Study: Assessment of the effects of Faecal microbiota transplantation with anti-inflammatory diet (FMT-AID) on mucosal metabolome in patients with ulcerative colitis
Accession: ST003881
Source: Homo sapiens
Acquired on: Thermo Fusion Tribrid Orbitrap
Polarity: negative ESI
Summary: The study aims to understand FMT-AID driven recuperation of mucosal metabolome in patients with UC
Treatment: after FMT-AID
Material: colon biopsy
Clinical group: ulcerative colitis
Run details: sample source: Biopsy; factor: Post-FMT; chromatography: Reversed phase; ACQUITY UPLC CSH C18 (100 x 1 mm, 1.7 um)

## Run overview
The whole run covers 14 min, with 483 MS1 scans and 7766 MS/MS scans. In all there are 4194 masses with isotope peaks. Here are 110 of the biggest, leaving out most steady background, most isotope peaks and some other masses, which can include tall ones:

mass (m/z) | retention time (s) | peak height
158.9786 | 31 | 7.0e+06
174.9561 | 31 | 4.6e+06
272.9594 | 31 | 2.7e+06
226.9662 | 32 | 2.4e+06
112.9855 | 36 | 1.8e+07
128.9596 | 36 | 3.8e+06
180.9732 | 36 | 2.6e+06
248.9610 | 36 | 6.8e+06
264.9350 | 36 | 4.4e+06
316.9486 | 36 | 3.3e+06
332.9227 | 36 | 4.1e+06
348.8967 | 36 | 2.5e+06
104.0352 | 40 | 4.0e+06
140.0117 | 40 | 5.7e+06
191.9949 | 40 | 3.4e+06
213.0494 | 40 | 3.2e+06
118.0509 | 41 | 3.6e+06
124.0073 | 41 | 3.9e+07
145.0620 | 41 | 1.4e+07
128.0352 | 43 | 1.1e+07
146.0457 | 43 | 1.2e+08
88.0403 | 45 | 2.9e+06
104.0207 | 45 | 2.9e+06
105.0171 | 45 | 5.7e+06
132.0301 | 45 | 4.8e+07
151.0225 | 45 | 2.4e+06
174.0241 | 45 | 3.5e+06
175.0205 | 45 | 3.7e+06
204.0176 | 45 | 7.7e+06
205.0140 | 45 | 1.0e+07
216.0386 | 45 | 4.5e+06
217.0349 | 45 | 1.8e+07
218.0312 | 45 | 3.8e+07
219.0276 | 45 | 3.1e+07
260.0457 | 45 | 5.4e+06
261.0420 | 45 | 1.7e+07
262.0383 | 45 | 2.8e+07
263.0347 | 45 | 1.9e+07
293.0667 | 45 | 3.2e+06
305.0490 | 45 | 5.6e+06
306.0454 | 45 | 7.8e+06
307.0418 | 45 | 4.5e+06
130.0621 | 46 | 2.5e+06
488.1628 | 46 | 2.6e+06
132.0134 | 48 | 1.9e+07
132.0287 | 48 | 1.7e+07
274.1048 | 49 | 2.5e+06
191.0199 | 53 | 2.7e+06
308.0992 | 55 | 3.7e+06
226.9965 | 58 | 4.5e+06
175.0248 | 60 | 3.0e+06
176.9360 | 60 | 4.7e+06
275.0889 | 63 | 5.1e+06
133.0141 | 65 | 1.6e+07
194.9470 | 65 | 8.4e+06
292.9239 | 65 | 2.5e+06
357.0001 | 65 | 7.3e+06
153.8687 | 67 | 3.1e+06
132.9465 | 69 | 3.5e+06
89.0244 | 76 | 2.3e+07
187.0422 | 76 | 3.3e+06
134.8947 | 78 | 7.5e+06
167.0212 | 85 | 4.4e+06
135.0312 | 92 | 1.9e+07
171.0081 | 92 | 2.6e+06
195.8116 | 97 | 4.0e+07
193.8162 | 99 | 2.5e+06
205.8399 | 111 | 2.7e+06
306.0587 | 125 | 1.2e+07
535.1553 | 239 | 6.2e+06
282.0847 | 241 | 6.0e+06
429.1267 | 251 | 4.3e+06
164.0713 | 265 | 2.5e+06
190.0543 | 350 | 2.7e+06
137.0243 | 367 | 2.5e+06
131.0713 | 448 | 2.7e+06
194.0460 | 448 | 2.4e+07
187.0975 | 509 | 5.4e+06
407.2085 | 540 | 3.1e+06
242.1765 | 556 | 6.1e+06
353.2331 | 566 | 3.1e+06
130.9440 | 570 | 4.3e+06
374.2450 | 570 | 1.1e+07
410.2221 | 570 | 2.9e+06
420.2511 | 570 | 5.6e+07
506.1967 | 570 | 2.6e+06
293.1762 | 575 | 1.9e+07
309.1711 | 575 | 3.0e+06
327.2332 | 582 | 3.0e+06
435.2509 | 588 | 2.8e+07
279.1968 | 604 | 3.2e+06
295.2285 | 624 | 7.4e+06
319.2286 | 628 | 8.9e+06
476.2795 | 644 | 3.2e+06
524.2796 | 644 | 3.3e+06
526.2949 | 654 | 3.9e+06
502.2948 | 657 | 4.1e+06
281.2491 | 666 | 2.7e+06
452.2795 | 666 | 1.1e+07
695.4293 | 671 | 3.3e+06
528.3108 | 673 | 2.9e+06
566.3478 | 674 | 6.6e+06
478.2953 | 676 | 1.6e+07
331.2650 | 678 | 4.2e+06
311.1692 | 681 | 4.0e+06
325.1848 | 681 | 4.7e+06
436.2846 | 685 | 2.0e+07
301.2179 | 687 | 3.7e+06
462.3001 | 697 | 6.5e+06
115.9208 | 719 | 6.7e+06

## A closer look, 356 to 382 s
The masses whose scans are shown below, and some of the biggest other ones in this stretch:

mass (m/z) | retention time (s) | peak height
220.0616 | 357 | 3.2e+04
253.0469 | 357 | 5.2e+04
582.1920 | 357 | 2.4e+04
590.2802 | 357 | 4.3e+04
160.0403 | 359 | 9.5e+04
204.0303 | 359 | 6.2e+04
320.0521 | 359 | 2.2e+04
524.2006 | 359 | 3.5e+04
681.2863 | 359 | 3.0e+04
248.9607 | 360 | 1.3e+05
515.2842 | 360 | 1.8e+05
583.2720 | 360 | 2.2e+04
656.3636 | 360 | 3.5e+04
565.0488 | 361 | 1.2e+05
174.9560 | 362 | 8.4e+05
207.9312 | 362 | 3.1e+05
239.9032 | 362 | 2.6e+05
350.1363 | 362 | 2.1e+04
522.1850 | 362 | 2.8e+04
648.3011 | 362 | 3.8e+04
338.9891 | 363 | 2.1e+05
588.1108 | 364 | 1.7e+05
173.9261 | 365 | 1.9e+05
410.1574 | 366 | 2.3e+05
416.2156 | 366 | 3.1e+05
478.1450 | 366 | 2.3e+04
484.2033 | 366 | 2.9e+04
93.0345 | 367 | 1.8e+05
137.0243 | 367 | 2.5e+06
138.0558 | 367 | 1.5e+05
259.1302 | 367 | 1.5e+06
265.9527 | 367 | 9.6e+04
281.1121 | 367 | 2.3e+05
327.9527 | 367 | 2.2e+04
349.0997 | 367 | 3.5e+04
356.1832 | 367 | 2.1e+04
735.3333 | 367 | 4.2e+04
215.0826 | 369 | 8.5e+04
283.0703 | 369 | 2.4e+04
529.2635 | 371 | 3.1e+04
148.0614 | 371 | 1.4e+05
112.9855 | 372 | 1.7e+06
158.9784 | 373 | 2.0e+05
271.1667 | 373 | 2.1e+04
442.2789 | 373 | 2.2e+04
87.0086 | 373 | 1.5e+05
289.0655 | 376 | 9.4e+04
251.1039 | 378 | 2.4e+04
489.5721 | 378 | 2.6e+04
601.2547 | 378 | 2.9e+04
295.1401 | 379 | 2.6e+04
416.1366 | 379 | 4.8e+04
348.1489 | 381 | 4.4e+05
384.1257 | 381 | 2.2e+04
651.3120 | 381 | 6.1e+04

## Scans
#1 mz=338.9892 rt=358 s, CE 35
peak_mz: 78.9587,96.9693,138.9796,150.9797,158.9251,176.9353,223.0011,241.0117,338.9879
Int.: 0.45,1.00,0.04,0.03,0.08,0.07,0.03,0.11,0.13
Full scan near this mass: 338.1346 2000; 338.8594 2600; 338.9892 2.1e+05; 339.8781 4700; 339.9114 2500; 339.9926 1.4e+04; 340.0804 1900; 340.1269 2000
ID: Likely formula C6H14O12P2 ([M-H]-, ion C6H13O12P2-). Confidence 0.99.
Annotated peaks:
78.9587 O3P-
96.9693 H2O4P-
241.0117 C6H10O8P- (loss of H3PO4)
338.9879 precursor

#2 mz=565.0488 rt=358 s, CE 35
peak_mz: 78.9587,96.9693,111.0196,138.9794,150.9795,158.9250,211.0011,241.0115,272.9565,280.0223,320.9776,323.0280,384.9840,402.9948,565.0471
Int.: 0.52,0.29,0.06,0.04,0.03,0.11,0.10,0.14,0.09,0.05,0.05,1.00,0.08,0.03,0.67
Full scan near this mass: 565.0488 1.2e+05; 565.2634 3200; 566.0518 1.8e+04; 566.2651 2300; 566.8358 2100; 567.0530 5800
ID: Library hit: Uridine diphosphate glucose; C15H24N2O17P2; [M-H]-; C1(n2ccc(O)nc2=O)OC(COP(=O)(O)OP(=O)(O)OC2OC(CO)C(O)C(O)C2O)C(O)C1O. No standard was run, so an isomer is possible.
Annotated peaks:
78.9587 O3P-
96.9693 H2O4P-
111.0196 C4H3N2O2-
138.9794 C2H4O5P-
150.9795 C3H4O5P-
211.0011 C5H8O7P-
241.0115 C6H10O8P-
280.0223 C8H11NO8P-
320.9776 C6H11O11P2-
384.9840 C9H11N2O11P2-
565.0471 precursor

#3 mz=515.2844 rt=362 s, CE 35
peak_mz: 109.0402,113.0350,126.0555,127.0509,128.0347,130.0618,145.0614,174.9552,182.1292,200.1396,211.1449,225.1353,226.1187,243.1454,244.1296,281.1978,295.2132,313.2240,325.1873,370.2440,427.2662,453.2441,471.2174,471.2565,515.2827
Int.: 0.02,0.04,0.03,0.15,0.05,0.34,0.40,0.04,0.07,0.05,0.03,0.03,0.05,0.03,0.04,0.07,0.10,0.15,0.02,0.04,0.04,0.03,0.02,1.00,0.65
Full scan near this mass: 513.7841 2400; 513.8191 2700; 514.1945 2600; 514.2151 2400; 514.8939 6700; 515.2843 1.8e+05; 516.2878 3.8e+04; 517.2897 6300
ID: Likely formula C22H40N6O8 ([M-H]-, ion C22H39N6O8-). Confidence 0.99. Likely class: Carboxylic acids and derivatives.
Annotated peaks:
127.0509 C5H7N2O2-
128.0347 C5H6NO3-
130.0618 C4H8N3O2-
145.0614 C5H9N2O3-
182.1292 C9H16N3O-
200.1396 C9H18N3O2-
226.1187 C10H16N3O3-
281.1978 C14H25N4O2-
295.2132 C15H27N4O2-
313.2240 C15H29N4O3-
471.2565 C20H35N6O7- (loss of C2H4O)
515.2827 precursor

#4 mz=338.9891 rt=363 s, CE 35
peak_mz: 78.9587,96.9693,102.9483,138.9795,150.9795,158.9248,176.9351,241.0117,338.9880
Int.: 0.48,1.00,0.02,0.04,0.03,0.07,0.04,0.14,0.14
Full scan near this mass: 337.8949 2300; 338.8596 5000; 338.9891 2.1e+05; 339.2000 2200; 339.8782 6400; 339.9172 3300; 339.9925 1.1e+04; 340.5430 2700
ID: Likely formula C6H14O12P2 ([M-H]-, ion C6H13O12P2-). Confidence 0.99. Likely class: Organooxygen compounds.
Annotated peaks:
78.9587 O3P-
96.9693 H2O4P-
241.0117 C6H10O8P- (loss of H3PO4)
338.9880 precursor

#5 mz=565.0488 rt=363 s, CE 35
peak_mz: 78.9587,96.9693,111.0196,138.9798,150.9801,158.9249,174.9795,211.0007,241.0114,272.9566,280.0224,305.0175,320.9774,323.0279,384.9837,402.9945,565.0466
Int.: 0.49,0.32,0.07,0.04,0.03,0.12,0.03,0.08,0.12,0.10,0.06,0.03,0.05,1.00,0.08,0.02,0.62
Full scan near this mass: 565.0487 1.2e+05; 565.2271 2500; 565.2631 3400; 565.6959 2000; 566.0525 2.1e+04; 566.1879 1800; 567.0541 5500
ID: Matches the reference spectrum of Uridine diphosphate glucose. Formula C15H24N2O17P2, ion [M-H]-, structure O=c1nc(O)ccn1C1OC(COP(=O)(O)OP(=O)(O)OC2OC(CO)C(O)C(O)C2O)C(O)C1O. Regioisomers cannot be ruled out by MS2.
Annotated peaks:
78.9587 O3P-
96.9693 H2O4P-
111.0196 C4H3N2O2-
138.9798 C2H4O5P-
150.9801 C3H4O5P-
174.9795 C5H4O5P-
211.0007 C5H8O7P-
241.0114 C6H10O8P-
280.0224 C8H11NO8P-
320.9774 C6H11O11P2-
384.9837 C9H11N2O11P2-
402.9945 C9H13N2O12P2-
565.0466 precursor

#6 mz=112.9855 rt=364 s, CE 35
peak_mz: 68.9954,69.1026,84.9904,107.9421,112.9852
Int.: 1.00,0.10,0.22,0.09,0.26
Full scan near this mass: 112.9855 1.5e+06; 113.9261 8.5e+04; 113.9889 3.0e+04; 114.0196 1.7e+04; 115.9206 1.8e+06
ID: Likely formula C2HF3O2 ([M-H]-, ion C2F3O2-). Confidence 0.98. Likely class: Carboxylic acids and derivatives.
Chance of each structure for C2HF3O2 [M-H]-:
Trifluoroacetic acid, O=C(O)C(F)(F)F, p=0.42
2,2-difluoro-2-hydroxyacetyl fluoride, O=C(F)C(O)(F)F, p=0.19
none of these, p=0.39
Annotated peaks:
68.9954 CF3- (loss of CO2)
84.9904 CF3O- (loss of CO)
112.9852 precursor

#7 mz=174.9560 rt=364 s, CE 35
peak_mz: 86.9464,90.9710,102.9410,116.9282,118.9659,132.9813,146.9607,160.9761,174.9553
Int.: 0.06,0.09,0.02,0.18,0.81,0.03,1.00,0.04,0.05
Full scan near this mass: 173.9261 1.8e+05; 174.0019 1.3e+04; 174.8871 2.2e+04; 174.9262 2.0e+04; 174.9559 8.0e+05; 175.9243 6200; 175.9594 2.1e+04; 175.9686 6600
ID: Reads as calcium adduct ion (CaC3H3O6-). Confidence 0.89.

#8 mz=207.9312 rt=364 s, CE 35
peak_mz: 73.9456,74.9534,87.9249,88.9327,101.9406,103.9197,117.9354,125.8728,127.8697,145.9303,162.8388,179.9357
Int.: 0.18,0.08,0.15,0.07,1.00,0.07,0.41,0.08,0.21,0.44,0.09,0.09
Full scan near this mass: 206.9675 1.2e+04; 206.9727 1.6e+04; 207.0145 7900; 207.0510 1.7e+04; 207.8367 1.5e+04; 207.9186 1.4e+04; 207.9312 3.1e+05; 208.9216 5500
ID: Likely inorganic or metal-containing ion. Confidence 0.80.

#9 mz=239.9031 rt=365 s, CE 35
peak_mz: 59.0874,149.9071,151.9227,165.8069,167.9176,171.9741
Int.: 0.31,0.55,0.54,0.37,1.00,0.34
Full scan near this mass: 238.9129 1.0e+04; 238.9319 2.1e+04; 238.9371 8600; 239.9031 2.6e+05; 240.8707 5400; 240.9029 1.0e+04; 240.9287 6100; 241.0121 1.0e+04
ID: Reads as iron adduct ion (FeC3H4O7S-). Confidence 0.80.

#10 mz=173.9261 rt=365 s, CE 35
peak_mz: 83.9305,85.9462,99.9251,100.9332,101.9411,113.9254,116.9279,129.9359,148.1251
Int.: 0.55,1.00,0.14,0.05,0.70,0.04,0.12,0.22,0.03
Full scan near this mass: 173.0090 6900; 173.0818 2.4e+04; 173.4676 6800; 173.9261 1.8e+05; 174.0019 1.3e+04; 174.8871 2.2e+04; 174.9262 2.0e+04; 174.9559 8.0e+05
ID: Likely inorganic or metal-containing ion. Confidence 0.80.

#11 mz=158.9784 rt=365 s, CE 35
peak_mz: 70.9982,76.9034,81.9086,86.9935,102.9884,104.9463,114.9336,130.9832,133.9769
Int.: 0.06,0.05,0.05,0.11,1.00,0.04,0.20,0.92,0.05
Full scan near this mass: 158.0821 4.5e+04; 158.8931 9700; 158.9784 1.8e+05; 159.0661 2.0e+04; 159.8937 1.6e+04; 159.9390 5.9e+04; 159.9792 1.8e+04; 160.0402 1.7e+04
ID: Reads as magnesium adduct ion (MgC3H3O6-). Confidence 0.86.

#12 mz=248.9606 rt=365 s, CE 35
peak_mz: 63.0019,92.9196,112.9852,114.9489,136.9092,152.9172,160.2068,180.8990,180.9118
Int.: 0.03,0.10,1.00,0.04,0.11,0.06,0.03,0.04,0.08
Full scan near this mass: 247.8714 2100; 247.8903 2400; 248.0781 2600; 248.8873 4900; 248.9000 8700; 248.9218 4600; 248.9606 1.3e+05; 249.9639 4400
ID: Likely inorganic or metal-containing ion. This scan alone may not settle the call. Confidence 0.78.

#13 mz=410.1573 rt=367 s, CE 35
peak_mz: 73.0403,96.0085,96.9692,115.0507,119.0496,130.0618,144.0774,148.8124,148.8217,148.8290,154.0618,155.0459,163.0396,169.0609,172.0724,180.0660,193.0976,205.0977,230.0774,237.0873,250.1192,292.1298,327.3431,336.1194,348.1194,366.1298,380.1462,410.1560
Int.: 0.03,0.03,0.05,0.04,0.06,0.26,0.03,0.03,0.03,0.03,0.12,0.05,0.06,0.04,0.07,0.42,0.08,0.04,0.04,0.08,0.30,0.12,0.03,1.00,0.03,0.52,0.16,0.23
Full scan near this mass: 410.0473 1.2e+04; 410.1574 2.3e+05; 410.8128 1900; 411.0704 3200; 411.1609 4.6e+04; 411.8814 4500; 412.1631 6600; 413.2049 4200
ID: Ion formula C18H24N3O8-; adduct and structure open. Confidence 1.00.
Annotated peaks:
119.0496 C8H7O-
130.0618 C4H8N3O2-
154.0618 C6H8N3O2-
155.0459 C6H7N2O3-
163.0396 C9H7O3-
169.0609 C7H9N2O3-
172.0724 C6H10N3O3-
180.0660 C9H10NO3-
193.0976 C10H13N2O2-
205.0977 C11H13N2O2-
237.0873 C11H13N2O4-
250.1192 C12H16N3O3-
292.1298 C14H18N3O4-
336.1194 C15H18N3O6- (loss of C3H6O2)
366.1298 C16H20N3O7- (loss of C2H4O)
380.1462 C17H22N3O7- (loss of CH2O)
410.1560 precursor

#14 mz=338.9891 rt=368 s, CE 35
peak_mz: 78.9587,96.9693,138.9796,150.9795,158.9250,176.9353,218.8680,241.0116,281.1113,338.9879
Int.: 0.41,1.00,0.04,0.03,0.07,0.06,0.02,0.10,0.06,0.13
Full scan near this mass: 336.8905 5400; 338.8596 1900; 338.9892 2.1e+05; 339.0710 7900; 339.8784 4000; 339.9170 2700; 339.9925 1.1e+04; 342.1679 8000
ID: Likely formula C6H14O12P2 ([M-H]-, ion C6H13O12P2-). Confidence 0.99.
Annotated peaks:
78.9587 O3P-
96.9693 H2O4P-
241.0116 C6H10O8P- (loss of H3PO4)
338.9879 precursor

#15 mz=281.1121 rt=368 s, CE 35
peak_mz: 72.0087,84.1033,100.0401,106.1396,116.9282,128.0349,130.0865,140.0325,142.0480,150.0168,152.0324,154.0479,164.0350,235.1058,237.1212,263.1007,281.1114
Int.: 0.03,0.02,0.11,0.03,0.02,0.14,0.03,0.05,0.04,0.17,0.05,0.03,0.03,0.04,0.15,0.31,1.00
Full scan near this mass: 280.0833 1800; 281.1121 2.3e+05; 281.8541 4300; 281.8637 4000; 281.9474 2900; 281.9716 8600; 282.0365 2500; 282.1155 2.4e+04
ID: Ion formula C11H18N2NaO5-; adduct and structure open. Confidence 0.98. Likely class: Carboxylic acids and derivatives. This ion alone may not settle the call.
Annotated peaks:
72.0087 C2H2NO2-
100.0401 C4H6NO2-
128.0349 C5H6NO3-
130.0865 C6H12NO2-
140.0325 C4H7NNaO3-
142.0480 C4H9NNaO3-
150.0168 C5H5NNaO3-
152.0324 C5H7NNaO3-
154.0479 C5H9NNaO3-
164.0350 C8H6NO3-
235.1058 C10H16N2NaO3- (loss of CH2O2)
237.1212 C10H18N2NaO3- (loss of CO2)
263.1007 C11H16N2NaO4- (loss of H2O)
281.1114 precursor

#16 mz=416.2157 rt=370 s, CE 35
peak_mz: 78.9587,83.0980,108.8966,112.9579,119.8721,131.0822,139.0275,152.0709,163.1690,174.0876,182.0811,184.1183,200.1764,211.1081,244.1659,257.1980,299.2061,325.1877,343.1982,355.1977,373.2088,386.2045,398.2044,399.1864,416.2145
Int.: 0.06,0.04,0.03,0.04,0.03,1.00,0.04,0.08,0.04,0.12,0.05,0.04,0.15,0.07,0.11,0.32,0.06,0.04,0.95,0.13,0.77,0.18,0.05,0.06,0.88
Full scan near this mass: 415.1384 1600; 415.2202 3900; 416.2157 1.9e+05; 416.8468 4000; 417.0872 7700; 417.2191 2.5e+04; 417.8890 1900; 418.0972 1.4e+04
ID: Likely formula C17H31N5O7 ([M-H]-, ion C17H30N5O7-). Confidence 0.99. Likely class: Polypeptides.
Annotated peaks:
131.0822 C5H11N2O2-
152.0709 C8H10NO2-
174.0876 C6H12N3O3-
182.0811 C9H12NO3-
200.1764 C10H22N3O-
211.1081 C10H15N2O3-
244.1659 C11H22N3O3-
257.1980 C12H25N4O2-
325.1877 C15H25N4O4- (loss of C2H5NO3)
343.1982 C15H27N4O5- (loss of C2H3NO2)
355.1977 C16H27N4O5- (loss of CH3NO2)
373.2088 C16H29N4O6- (loss of HNCO)
386.2045 C16H28N5O6- (loss of CH2O)
398.2044 C17H28N5O6- (loss of H2O)
399.1864 C17H27N4O7- (loss of NH3)
416.2145 precursor

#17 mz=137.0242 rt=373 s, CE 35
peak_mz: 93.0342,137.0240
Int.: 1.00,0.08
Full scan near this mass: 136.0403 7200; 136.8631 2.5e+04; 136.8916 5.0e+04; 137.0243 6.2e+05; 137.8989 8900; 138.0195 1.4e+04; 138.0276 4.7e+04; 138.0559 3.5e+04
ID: Likely formula C7H6O3 ([M-H]-, ion C7H5O3-). This scan alone may not settle the call. Confidence 0.84.
Chance of each structure for C7H6O3 [M-H]-:
Salicylic acid, O=C(O)c1ccccc1O, p=0.32
4-Hydroxybenzoic acid, O=C(O)c1ccc(O)cc1, p=0.03
none of these, p=0.65
Annotated peaks:
93.0342 C6H5O- (loss of CO2)
137.0240 precursor

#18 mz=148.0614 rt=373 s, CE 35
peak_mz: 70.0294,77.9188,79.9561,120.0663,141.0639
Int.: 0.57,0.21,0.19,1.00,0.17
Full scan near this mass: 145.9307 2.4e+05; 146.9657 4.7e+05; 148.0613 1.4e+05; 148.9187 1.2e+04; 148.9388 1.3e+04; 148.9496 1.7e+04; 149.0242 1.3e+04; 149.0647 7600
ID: Best ion formula, uncertain: C5H10NO4-. This scan alone may not settle the call. Confidence 0.86.
Annotated peaks:
70.0294 C3H4NO- (loss of C2H6O3)
120.0663 C4H10NO3- (loss of CO)

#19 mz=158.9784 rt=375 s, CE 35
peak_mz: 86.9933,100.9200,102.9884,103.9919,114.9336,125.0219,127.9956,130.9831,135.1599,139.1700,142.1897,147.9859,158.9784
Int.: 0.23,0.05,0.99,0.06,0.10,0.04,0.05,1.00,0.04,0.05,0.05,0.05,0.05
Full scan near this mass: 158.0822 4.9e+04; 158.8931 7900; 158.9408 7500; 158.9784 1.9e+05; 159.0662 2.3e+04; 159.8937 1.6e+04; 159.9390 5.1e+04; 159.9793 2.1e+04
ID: Reads as magnesium adduct ion (MgC3H3O6-). Confidence 0.86.

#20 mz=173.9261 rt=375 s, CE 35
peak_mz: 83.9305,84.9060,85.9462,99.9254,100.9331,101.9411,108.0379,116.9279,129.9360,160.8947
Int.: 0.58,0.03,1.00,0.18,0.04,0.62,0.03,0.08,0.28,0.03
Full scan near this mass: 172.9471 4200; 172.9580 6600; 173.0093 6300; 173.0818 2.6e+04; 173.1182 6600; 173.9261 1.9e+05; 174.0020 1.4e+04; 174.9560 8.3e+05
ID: Likely inorganic or metal-containing ion. Confidence 0.80.

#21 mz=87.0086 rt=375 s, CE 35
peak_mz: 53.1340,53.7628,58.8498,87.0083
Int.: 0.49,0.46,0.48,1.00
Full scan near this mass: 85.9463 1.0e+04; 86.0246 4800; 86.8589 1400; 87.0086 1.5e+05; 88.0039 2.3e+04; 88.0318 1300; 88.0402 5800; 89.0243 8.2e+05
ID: Ion formula C3H3O3-; adduct and structure open. Possibly formed in the source. Much of the strong signal is not assigned to this ion.

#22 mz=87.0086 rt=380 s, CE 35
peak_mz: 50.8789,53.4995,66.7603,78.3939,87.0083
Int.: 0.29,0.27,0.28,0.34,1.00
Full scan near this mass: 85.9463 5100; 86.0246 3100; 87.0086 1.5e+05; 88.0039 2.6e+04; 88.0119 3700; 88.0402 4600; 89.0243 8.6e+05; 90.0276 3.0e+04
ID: Best ion formula, uncertain: C3H3O3-. Possibly formed in the source.

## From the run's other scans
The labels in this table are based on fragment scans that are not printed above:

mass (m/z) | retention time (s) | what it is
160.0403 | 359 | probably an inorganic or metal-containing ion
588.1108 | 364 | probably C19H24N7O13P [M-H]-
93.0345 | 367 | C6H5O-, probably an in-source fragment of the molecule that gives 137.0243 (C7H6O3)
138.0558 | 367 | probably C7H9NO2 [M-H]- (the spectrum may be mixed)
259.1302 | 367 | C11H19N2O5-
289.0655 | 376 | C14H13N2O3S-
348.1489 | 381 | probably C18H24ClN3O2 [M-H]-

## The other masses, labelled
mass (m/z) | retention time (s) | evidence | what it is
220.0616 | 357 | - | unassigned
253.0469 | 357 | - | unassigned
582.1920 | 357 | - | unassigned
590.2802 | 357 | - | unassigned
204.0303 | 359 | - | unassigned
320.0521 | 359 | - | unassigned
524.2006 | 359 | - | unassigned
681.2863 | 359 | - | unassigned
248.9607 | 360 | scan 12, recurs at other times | probably an inorganic or metal-containing ion (perhaps background, or a peak's tail)
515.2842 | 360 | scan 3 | probably C22H40N6O8 [M-H]-
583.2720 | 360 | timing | probably [M-H+HCOONa]- of the molecule that gives 515.2842 (C22H40N6O8)
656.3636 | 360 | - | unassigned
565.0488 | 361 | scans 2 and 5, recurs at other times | putatively Uridine diphosphate glucose or an isomer, C15H24N2O17P2 [M-H]- (perhaps background, or a peak's tail)
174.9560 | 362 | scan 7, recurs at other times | probably a calcium adduct ion (perhaps background, or a peak's tail)
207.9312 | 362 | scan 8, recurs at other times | probably an inorganic or metal-containing ion (perhaps background, or a peak's tail)
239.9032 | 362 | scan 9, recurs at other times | probably an iron adduct ion (perhaps background, or a peak's tail)
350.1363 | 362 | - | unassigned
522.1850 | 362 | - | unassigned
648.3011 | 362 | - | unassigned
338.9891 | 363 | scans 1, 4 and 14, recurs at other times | probably C6H14O12P2 [M-H]- (perhaps background, or a peak's tail)
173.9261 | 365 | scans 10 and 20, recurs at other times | probably an inorganic or metal-containing ion (perhaps background, or a peak's tail)
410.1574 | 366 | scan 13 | C18H24N3O8-
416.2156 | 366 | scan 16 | probably C17H31N5O7 [M-H]-
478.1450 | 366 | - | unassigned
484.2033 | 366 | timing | probably [M-H+HCOONa]- of the molecule that gives 416.2156 (C17H31N5O7)
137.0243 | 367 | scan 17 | probably C7H6O3 [M-H]-
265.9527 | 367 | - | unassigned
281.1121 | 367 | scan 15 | probably C11H18N2NaO5-
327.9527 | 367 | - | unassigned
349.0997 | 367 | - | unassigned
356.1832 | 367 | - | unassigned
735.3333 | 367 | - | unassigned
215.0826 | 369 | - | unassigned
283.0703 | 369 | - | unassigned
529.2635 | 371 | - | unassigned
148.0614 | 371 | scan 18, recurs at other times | tentatively C5H10NO4- (perhaps background, or a peak's tail)
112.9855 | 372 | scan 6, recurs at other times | probably C2HF3O2 [M-H]- (perhaps background, or a peak's tail)
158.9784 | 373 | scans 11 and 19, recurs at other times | probably a magnesium adduct ion (perhaps background, or a peak's tail)
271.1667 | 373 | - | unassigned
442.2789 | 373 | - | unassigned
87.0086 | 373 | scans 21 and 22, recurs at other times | probably C3H3O3- (the spectrum may be mixed) (perhaps background, or a peak's tail)
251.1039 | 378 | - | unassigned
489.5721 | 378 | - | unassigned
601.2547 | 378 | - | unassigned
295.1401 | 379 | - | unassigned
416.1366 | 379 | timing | probably [M-H+HCOONa]- of the molecule that gives 348.1489 (C18H24ClN3O2)
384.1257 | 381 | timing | probably [M+Cl]- of the molecule that gives 348.1489 (C18H24ClN3O2)
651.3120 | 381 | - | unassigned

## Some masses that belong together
- At 360 s, 2 masses probably come from one molecule, C22H40N6O8: 515.2842 [M-H]- and 583.2720 [M-H+HCOONa]-.
- At 366 s, 2 masses probably come from one molecule, C17H31N5O7: 416.2156 [M-H]- and 484.2033 [M-H+HCOONa]-.
- At 367 s, 2 masses probably come from one molecule, C7H6O3: 137.0243 [M-H]- and 93.0345 fragment.
- At 381 s, 3 masses probably come from one molecule, C18H24ClN3O2: 348.1489 [M-H]-, 384.1257 [M+Cl]- and 416.1366 [M-H+HCOONa]-.